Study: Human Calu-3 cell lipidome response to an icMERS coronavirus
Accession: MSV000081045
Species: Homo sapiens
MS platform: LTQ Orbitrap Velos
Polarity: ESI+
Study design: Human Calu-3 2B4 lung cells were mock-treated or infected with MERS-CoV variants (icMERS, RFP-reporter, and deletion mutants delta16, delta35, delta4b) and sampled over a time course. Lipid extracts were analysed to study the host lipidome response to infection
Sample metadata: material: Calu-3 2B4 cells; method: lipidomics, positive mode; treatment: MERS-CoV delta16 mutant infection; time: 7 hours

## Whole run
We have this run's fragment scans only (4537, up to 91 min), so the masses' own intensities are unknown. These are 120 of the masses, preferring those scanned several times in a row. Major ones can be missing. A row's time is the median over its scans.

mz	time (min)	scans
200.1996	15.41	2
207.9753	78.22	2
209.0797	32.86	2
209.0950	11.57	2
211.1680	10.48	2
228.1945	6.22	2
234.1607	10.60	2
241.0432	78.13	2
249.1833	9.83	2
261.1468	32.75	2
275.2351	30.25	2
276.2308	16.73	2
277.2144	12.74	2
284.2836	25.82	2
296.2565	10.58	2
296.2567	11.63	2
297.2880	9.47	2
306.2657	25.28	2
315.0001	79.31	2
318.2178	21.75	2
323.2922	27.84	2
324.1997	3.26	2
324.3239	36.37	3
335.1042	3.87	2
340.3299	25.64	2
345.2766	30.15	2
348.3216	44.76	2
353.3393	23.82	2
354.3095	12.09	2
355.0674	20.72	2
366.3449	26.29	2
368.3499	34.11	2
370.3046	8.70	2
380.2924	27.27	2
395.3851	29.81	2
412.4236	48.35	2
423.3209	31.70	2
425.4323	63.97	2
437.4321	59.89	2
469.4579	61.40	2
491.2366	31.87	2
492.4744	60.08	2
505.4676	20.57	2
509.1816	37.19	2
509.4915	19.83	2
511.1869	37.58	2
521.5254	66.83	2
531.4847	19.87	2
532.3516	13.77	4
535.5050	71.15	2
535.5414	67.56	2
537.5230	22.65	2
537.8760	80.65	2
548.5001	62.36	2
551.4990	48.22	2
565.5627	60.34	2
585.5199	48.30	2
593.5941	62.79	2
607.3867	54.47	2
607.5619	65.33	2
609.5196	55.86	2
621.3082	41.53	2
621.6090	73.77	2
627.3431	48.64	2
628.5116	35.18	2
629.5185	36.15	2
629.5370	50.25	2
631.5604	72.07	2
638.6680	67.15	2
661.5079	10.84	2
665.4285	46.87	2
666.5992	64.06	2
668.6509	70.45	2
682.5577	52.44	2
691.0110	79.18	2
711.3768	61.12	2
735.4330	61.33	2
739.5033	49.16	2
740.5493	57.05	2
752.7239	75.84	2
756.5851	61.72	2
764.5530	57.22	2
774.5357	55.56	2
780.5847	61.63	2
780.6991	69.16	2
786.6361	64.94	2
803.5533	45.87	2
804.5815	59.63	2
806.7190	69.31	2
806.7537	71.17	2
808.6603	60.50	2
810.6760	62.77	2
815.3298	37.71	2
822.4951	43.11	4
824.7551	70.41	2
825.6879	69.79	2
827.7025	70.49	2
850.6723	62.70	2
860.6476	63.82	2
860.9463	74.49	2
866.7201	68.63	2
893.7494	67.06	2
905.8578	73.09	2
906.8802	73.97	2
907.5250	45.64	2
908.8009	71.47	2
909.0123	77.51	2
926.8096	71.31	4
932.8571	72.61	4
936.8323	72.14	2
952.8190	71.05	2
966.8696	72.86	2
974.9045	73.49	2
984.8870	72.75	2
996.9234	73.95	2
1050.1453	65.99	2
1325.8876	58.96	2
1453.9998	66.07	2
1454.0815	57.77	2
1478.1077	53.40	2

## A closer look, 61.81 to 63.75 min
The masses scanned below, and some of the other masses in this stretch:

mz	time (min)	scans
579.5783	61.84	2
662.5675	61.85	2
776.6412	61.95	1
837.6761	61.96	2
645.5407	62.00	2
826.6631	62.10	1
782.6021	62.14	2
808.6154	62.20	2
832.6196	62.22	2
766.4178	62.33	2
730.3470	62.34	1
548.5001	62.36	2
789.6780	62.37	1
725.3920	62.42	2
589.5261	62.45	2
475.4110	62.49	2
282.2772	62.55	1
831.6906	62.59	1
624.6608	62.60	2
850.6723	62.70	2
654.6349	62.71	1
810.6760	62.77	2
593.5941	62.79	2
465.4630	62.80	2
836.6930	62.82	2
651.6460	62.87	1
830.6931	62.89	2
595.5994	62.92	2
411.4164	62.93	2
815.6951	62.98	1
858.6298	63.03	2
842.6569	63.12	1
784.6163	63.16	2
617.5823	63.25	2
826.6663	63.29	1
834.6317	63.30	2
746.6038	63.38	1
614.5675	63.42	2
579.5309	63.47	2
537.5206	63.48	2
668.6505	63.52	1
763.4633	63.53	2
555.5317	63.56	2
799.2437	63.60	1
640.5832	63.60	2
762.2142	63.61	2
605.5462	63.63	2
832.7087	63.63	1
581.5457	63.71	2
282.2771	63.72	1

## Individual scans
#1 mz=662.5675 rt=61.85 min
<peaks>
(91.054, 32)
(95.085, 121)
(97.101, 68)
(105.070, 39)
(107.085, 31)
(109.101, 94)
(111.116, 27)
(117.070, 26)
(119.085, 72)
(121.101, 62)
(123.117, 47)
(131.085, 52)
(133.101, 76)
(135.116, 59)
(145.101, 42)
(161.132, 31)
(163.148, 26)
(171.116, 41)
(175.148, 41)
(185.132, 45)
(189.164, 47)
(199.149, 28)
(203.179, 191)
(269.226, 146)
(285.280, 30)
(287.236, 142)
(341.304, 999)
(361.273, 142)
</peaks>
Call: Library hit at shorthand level: DG 18:0_20:4 | C41H72O5 | [M+NH4]+. Double-bond positions are not determined. Belongs to diacylglycerol.
Peaks: 91.054: C7H7+ | 95.085: C7H11+ | 97.101: C7H13+ | 105.070: C8H9+ | 107.085: C8H11+ | 109.101: C8H13+ | 111.116: C8H15+ | 117.070: C9H9+ | 119.085: C9H11+ | 121.101: C9H13+ | 123.117: C9H15+ | 131.085: C10H11+ | 133.101: C10H13+ | 135.116: C10H15+ | 145.101: C11H13+ | 161.132: C12H17+ | 163.148: C12H19+ | 171.116: C13H15+ | 175.148: C13H19+ | 185.132: C14H17+ | 189.164: C14H21+ | 199.149: C15H19+ | 203.179: C15H23+ | 269.226: C20H29+ | 287.236: C20H31O+ | 341.304: C21H41O3+ | 361.273: C23H37O3+

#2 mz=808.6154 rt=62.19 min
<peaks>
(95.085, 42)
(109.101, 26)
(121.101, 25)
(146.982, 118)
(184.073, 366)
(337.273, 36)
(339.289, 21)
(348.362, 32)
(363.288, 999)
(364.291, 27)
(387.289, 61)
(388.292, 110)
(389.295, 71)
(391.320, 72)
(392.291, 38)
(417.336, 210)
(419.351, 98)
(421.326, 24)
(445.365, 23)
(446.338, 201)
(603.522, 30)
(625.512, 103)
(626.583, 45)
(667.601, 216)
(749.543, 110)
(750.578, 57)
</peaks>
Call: Ion formula C47H87NO7P+; adduct and structure open. Likely class: Glycerophospholipids.
Peaks: 95.085: C7H11+ | 184.073: C5H15NO4P+ | 363.288: C23H39O3+ | 387.289: C25H39O3+ | 391.320: C25H43O3+ | 417.336: C27H45O3+ | 419.351: C27H47O3+ | 446.338: C24H49NO4P+ | 667.601: C45H79O3+ | 749.543: C44H78O7P+ loss of C3H9N | 750.578: C44H81NO6P+ loss of C3H6O

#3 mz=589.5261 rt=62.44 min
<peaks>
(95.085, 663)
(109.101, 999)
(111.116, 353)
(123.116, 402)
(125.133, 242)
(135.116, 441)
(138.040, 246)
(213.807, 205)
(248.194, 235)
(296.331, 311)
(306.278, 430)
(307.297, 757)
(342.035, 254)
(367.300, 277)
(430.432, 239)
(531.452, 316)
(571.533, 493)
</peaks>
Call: Ion formula C37H69N2O3+; adduct and structure open. This ion alone may not settle the call.
Peaks: 95.085: C7H11+ | 109.101: C8H13+ | 111.116: C8H15+ | 123.116: C9H15+ | 125.133: C9H17+ | 135.116: C10H15+ | 296.331: C20H42N+ | 306.278: C20H36NO+ | 307.297: C21H39O+ | 531.452: C33H59N2O3+ loss of C4H10

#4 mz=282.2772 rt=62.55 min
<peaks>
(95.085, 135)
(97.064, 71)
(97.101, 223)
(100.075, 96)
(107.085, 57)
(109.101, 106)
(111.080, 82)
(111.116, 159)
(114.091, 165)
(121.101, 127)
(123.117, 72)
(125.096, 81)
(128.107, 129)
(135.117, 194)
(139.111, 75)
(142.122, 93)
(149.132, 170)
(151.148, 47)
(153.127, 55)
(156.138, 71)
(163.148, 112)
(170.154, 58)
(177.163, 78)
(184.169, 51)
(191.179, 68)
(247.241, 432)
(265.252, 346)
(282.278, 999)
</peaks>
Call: [M+H]+ of FA 18:1 amide, C18H35NO; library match, given at the level the spectrum supports. Compound class: fatty acid amide.
Peaks: 95.085: C7H11+ | 97.064: C6H9O+ | 97.101: C7H13+ | 100.075: C5H10NO+ | 107.085: C8H11+ | 109.101: C8H13+ | 111.080: C7H11O+ | 111.116: C8H15+ | 114.091: C6H12NO+ | 121.101: C9H13+ | 123.117: C9H15+ | 125.096: C8H13O+ | 128.107: C7H14NO+ | 135.117: C10H15+ | 139.111: C9H15O+ | 142.122: C8H16NO+ | 149.132: C11H17+ | 151.148: C11H19+ | 153.127: C10H17O+ | 156.138: C9H18NO+ | 170.154: C10H20NO+ | 184.169: C11H22NO+ loss of C7H14 | 247.241: C18H31+ loss of H2O + NH3 | 265.252: C18H33O+ loss of NH3 | 282.278: C18H36NO+ (precursor)

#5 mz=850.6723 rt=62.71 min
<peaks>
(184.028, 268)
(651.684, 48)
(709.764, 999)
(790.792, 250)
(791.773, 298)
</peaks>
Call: Ion formula probably C48H93NNaO9+. This ion alone may not settle the call.

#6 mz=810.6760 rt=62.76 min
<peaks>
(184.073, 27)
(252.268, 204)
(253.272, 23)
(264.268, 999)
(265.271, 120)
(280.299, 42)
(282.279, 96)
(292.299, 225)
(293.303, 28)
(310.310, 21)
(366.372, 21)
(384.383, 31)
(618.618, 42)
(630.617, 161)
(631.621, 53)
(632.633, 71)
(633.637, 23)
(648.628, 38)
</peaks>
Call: hexosylceramide; HexCer 18:1;O2/24:1; C48H91NO8; [M+H]+.
Peaks: 252.268: C17H34N+ | 264.268: C18H34N+ | 280.299: C19H38N+ | 282.279: C18H36NO+ | 292.299: C20H38N+ | 618.618: C41H80NO2+ | 630.617: C42H80NO2+ | 632.633: C42H82NO2+

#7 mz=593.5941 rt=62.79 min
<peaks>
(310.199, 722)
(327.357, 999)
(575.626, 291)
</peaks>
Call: Ion formula C38H77N2O2+; adduct and structure open. This scan alone may not settle the call. Some main peaks are unassigned, so the spectrum may be mixed.

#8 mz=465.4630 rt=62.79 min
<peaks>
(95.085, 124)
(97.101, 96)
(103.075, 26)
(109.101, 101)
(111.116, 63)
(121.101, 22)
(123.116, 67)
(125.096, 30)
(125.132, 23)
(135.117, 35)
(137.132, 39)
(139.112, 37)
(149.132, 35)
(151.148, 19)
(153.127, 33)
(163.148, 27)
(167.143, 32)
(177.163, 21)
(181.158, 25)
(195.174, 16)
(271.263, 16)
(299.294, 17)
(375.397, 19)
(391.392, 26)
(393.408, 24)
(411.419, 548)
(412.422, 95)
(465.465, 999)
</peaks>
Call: Ion formula probably C31H61O2+. This ion alone may not settle the call.
Peaks: 95.085: C7H11+ | 97.101: C7H13+ | 103.075: C5H11O2+ | 109.101: C8H13+ | 111.116: C8H15+ | 121.101: C9H13+ | 123.116: C9H15+ | 125.096: C8H13O+ | 125.132: C9H17+ | 135.117: C10H15+ | 137.132: C10H17+ | 139.112: C9H15O+ | 149.132: C11H17+ | 153.127: C10H17O+ | 163.148: C12H19+ | 167.143: C11H19O+ | 181.158: C12H21O+ | 391.392: C27H51O+ loss of C4H10O | 393.408: C27H53O+ loss of C4H8O | 411.419: C27H55O2+ loss of C4H6 | 465.465: C31H61O2+ (precursor)

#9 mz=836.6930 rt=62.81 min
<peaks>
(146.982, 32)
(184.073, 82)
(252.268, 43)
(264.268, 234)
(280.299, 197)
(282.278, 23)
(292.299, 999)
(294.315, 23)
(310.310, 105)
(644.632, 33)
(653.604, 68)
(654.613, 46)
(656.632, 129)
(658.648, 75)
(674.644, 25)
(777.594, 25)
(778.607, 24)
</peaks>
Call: Tentatively the lipid HexCer 44:3;O2 (C50H93NO8, [M+H]+).
Peaks: 252.268: C17H34N+ | 264.268: C18H34N+ | 280.299: C19H38N+ | 292.299: C20H38N+ | 310.310: C20H40NO+ | 653.604: C41H81O5+ | 656.632: C44H82NO2+ | 658.648: C44H84NO2+

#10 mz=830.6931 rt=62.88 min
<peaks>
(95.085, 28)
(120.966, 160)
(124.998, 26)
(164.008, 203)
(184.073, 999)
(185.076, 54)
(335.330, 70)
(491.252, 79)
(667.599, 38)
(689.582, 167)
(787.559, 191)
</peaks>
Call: Level 3: PC O-40:1 | C48H96NO7P | [M+H]+.
Peaks: 184.073: C5H15NO4P+ | 335.330: C23H43O+ | 689.582: C40H82O6P+

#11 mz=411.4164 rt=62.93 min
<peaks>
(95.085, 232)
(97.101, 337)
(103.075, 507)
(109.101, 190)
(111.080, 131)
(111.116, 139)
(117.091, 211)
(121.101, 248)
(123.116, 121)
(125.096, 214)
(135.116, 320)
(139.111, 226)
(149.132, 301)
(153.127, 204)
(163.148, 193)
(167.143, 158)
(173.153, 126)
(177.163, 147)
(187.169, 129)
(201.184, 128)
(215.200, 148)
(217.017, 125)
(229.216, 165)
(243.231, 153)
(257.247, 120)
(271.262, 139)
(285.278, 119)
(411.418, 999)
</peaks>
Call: Likely formula C27H54O2 ([M+H]+, ion C27H55O2+). Likely class: Fatty Acyls.
Possible structures for C27H54O2 [M+H]+ (probability): Methyl hexacosanoate, CCCCCCCCCCCCCCCCCCCCCCCCCC(=O)OC 0.33 | 3-methylbutyl docosanoate, CCCCCCCCCCCCCCCCCCCCCC(=O)OCCC(C)C 0.03 | none of these 0.64
Peaks: 95.085: C7H11+ | 97.101: C7H13+ | 103.075: C5H11O2+ | 109.101: C8H13+ | 111.080: C7H11O+ | 111.116: C8H15+ | 117.091: C6H13O2+ | 121.101: C9H13+ | 123.116: C9H15+ | 125.096: C8H13O+ | 135.116: C10H15+ | 139.111: C9H15O+ | 149.132: C11H17+ | 153.127: C10H17O+ | 163.148: C12H19+ | 167.143: C11H19O+ | 173.153: C10H21O2+ | 177.163: C13H21+ | 187.169: C11H23O2+ | 201.184: C12H25O2+ | 215.200: C13H27O2+ | 229.216: C14H29O2+ | 243.231: C15H31O2+ | 257.247: C16H33O2+ | 271.262: C17H35O2+ | 285.278: C18H37O2+ | 411.418: C27H55O2+ (precursor)

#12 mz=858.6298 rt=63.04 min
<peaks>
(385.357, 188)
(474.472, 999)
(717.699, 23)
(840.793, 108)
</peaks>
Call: Ion formula C51H89NO7P+; adduct and structure open. This scan alone may not settle the call.

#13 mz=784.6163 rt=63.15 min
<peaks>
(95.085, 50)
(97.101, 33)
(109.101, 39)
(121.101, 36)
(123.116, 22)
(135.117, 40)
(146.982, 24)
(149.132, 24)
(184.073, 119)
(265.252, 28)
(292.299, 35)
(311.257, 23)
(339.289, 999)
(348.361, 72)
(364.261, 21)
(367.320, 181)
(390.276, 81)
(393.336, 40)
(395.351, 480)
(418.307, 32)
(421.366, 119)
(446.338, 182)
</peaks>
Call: Lipid PE O-40:3 (C45H86NO7P, [M+H]+); chains and positions are not fixed.
Peaks: 95.085: C7H11+ | 135.117: C10H15+ | 184.073: C5H15NO4P+ | 339.289: C21H39O3+ | 348.361: C24H46N+ | 367.320: C23H43O3+ | 390.276: C20H41NO4P+ | 395.351: C25H47O3+ | 421.366: C27H49O3+ | 446.338: C24H49NO4P+

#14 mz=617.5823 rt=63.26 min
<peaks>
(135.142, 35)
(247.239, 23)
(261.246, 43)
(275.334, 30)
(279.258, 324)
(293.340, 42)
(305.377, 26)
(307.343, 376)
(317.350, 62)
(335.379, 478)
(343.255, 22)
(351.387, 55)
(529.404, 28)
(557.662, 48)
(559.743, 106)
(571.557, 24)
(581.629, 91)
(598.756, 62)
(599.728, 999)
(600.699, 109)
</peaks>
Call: Ion formula probably C41H77O3+. This scan alone may not settle the call. Some main peaks are unassigned, so the spectrum may be mixed.

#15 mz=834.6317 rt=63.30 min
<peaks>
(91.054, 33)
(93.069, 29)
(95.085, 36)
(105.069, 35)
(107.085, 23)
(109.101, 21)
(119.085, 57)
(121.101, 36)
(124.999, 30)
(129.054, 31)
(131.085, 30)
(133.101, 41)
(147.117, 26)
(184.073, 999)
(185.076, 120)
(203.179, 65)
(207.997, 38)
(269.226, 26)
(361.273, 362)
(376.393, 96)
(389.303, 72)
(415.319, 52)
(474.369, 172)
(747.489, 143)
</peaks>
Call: Ion formula C49H89NO7P+; adduct and structure open. Likely class: Glycerophospholipids.
Peaks: 119.085: C9H11+ | 133.101: C10H13+ | 184.073: C5H15NO4P+ | 203.179: C15H23+ | 361.273: C23H37O3+ | 376.393: C26H50N+ | 389.303: C25H41O3+ | 415.319: C27H43O3+ | 474.369: C26H53NO4P+

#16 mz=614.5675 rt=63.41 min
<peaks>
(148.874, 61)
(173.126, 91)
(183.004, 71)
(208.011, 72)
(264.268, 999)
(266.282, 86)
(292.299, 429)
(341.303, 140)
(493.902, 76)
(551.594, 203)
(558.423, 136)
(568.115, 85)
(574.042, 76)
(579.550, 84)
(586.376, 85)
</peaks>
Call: Ion formula C37H76NO5+; adduct and structure open. Likely class: Glycerolipids. This scan alone may not settle the call.
Peaks: 264.268: C18H34N+ | 292.299: C20H38N+ | 341.303: C21H41O3+

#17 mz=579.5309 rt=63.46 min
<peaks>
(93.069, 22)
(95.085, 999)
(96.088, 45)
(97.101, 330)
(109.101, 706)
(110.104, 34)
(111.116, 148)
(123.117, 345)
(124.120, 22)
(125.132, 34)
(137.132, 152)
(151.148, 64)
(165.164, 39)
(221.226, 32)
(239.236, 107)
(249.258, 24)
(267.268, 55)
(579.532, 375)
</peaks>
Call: Ion formula C37H71O4+; adduct and structure open. Likely class: Glycerolipids.
Peaks: 95.085: C7H11+ | 97.101: C7H13+ | 109.101: C8H13+ | 111.116: C8H15+ | 123.117: C9H15+ | 137.132: C10H17+ | 151.148: C11H19+ | 239.236: C16H31O+ | 267.268: C18H35O+ | 579.532: C37H71O4+ (precursor)

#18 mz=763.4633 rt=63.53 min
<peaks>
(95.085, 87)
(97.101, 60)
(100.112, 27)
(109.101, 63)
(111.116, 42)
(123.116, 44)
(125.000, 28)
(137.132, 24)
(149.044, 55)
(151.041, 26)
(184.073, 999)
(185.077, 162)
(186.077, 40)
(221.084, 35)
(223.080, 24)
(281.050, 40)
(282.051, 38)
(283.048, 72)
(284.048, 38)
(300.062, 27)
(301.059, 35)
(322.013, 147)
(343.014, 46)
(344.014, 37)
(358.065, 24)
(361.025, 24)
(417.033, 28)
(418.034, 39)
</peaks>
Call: By mass alone: 109.101 C8H13+, 97.101 C7H13+, 95.085 C7H11+.

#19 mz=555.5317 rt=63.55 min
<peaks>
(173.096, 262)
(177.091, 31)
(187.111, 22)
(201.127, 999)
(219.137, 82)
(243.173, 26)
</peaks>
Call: Ion formula probably C35H71O4+. This scan alone may not settle the call.

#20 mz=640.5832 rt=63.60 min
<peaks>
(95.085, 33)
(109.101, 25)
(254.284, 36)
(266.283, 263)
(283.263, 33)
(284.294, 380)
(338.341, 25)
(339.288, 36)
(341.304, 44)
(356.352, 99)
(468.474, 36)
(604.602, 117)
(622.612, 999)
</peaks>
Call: Ion formula C39H78NO5+; adduct and structure open. Some main peaks are unassigned, so the spectrum may be mixed.

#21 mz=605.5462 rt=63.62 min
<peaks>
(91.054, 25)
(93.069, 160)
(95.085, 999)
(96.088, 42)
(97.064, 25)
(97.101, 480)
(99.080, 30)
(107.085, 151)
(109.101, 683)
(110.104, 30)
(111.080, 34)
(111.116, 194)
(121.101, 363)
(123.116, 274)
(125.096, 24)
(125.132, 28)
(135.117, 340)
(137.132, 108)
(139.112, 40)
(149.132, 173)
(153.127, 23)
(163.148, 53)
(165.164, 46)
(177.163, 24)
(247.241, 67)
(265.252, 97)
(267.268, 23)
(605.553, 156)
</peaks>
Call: Likely formula C39H74O5 ([M+H-H2O]+, ion C39H73O4+). Likely class: Glycerolipids.
Peaks: 93.069: C7H9+ | 95.085: C7H11+ | 97.101: C7H13+ | 107.085: C8H11+ | 109.101: C8H13+ | 111.116: C8H15+ | 121.101: C9H13+ | 123.116: C9H15+ | 135.117: C10H15+ | 137.132: C10H17+ | 139.112: C9H15O+ | 149.132: C11H17+ | 163.148: C12H19+ | 165.164: C12H21+ | 247.241: C18H31+ | 265.252: C18H33O+ | 605.553: C39H73O4+ (precursor)

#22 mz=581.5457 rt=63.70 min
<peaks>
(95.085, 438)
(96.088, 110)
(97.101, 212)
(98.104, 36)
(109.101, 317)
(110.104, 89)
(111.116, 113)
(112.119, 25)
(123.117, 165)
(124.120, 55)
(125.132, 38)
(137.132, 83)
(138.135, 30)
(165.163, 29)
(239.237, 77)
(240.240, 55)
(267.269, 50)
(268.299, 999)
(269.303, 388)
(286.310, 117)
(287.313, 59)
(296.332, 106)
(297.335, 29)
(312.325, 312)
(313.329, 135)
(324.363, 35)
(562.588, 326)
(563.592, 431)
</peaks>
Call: Ion formula probably C37H73O4+.

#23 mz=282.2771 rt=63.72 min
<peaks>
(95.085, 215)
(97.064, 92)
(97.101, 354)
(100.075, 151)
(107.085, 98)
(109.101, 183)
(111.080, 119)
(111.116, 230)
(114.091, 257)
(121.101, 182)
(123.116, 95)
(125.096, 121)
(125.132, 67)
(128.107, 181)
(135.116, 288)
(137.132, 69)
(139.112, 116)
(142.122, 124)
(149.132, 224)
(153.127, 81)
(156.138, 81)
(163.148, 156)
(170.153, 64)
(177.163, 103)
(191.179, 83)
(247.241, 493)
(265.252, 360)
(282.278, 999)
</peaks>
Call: C18H35NO, seen as [M+H]+: FA 18:1 amide. Belongs to fatty acid amide.
Peaks: 95.085: C7H11+ | 97.064: C6H9O+ | 97.101: C7H13+ | 100.075: C5H10NO+ | 107.085: C8H11+ | 109.101: C8H13+ | 111.080: C7H11O+ | 111.116: C8H15+ | 114.091: C6H12NO+ | 121.101: C9H13+ | 123.116: C9H15+ | 125.096: C8H13O+ | 125.132: C9H17+ | 128.107: C7H14NO+ | 135.116: C10H15+ | 137.132: C10H17+ | 139.112: C9H15O+ | 142.122: C8H16NO+ | 149.132: C11H17+ | 153.127: C10H17O+ | 156.138: C9H18NO+ | 170.153: C10H20NO+ | 247.241: C18H31+ loss of H2O + NH3 | 265.252: C18H33O+ loss of NH3 | 282.278: C18H36NO+ (precursor)

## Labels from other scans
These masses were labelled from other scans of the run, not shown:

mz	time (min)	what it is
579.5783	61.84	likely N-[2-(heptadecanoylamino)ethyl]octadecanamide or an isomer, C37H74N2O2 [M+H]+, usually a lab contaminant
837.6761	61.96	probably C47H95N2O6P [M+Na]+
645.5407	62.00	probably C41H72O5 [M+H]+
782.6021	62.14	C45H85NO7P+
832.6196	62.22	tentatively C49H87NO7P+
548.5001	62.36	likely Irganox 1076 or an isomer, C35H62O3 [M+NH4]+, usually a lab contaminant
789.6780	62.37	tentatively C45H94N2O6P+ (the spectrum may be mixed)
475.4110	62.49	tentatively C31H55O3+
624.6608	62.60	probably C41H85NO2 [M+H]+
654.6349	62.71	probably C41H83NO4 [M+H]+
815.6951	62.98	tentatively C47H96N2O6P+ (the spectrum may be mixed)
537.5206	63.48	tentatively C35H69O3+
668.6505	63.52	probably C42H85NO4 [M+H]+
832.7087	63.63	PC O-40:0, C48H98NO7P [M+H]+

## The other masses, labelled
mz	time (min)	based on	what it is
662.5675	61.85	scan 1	putatively DG 18:0_20:4, C41H72O5 [M+NH4]+
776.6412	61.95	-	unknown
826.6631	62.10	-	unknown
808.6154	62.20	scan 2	C47H87NO7P+
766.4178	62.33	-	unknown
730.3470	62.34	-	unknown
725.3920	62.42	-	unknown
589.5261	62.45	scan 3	probably C37H69N2O3+
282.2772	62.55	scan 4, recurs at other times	putatively FA 18:1 amide, C18H35NO [M+H]+, usually a lab contaminant (perhaps background, or a peak's tail)
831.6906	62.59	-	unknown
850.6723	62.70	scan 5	tentatively C48H93NNaO9+
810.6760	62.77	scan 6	HexCer 18:1;O2/24:1, C48H91NO8 [M+H]+
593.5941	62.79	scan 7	probably C38H77N2O2+ (the spectrum may be mixed)
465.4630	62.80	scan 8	tentatively C31H61O2+
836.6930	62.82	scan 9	tentatively HexCer 44:3;O2, C50H93NO8 [M+H]+
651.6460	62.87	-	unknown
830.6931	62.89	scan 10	PC O-40:1, C48H96NO7P [M+H]+
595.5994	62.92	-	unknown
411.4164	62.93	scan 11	probably C27H54O2 [M+H]+
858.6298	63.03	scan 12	probably C51H89NO7P+
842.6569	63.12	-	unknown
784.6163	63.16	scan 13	PE O-40:3, C45H86NO7P [M+H]+
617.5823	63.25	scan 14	tentatively C41H77O3+ (the spectrum may be mixed)
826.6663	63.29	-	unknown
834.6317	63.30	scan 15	C49H89NO7P+
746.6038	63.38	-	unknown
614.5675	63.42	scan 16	probably C37H76NO5+
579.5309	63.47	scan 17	C37H71O4+
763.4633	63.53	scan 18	unknown
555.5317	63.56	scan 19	tentatively C35H71O4+
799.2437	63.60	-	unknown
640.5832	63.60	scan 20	probably C39H78NO5+ (the spectrum may be mixed)
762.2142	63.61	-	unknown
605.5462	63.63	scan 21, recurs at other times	probably C39H74O5 [M+H-H2O]+ (perhaps background, or a peak's tail)
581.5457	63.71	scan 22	tentatively C37H73O4+
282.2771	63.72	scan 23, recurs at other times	putatively FA 18:1 amide, C18H35NO [M+H]+, usually a lab contaminant (perhaps background, or a peak's tail)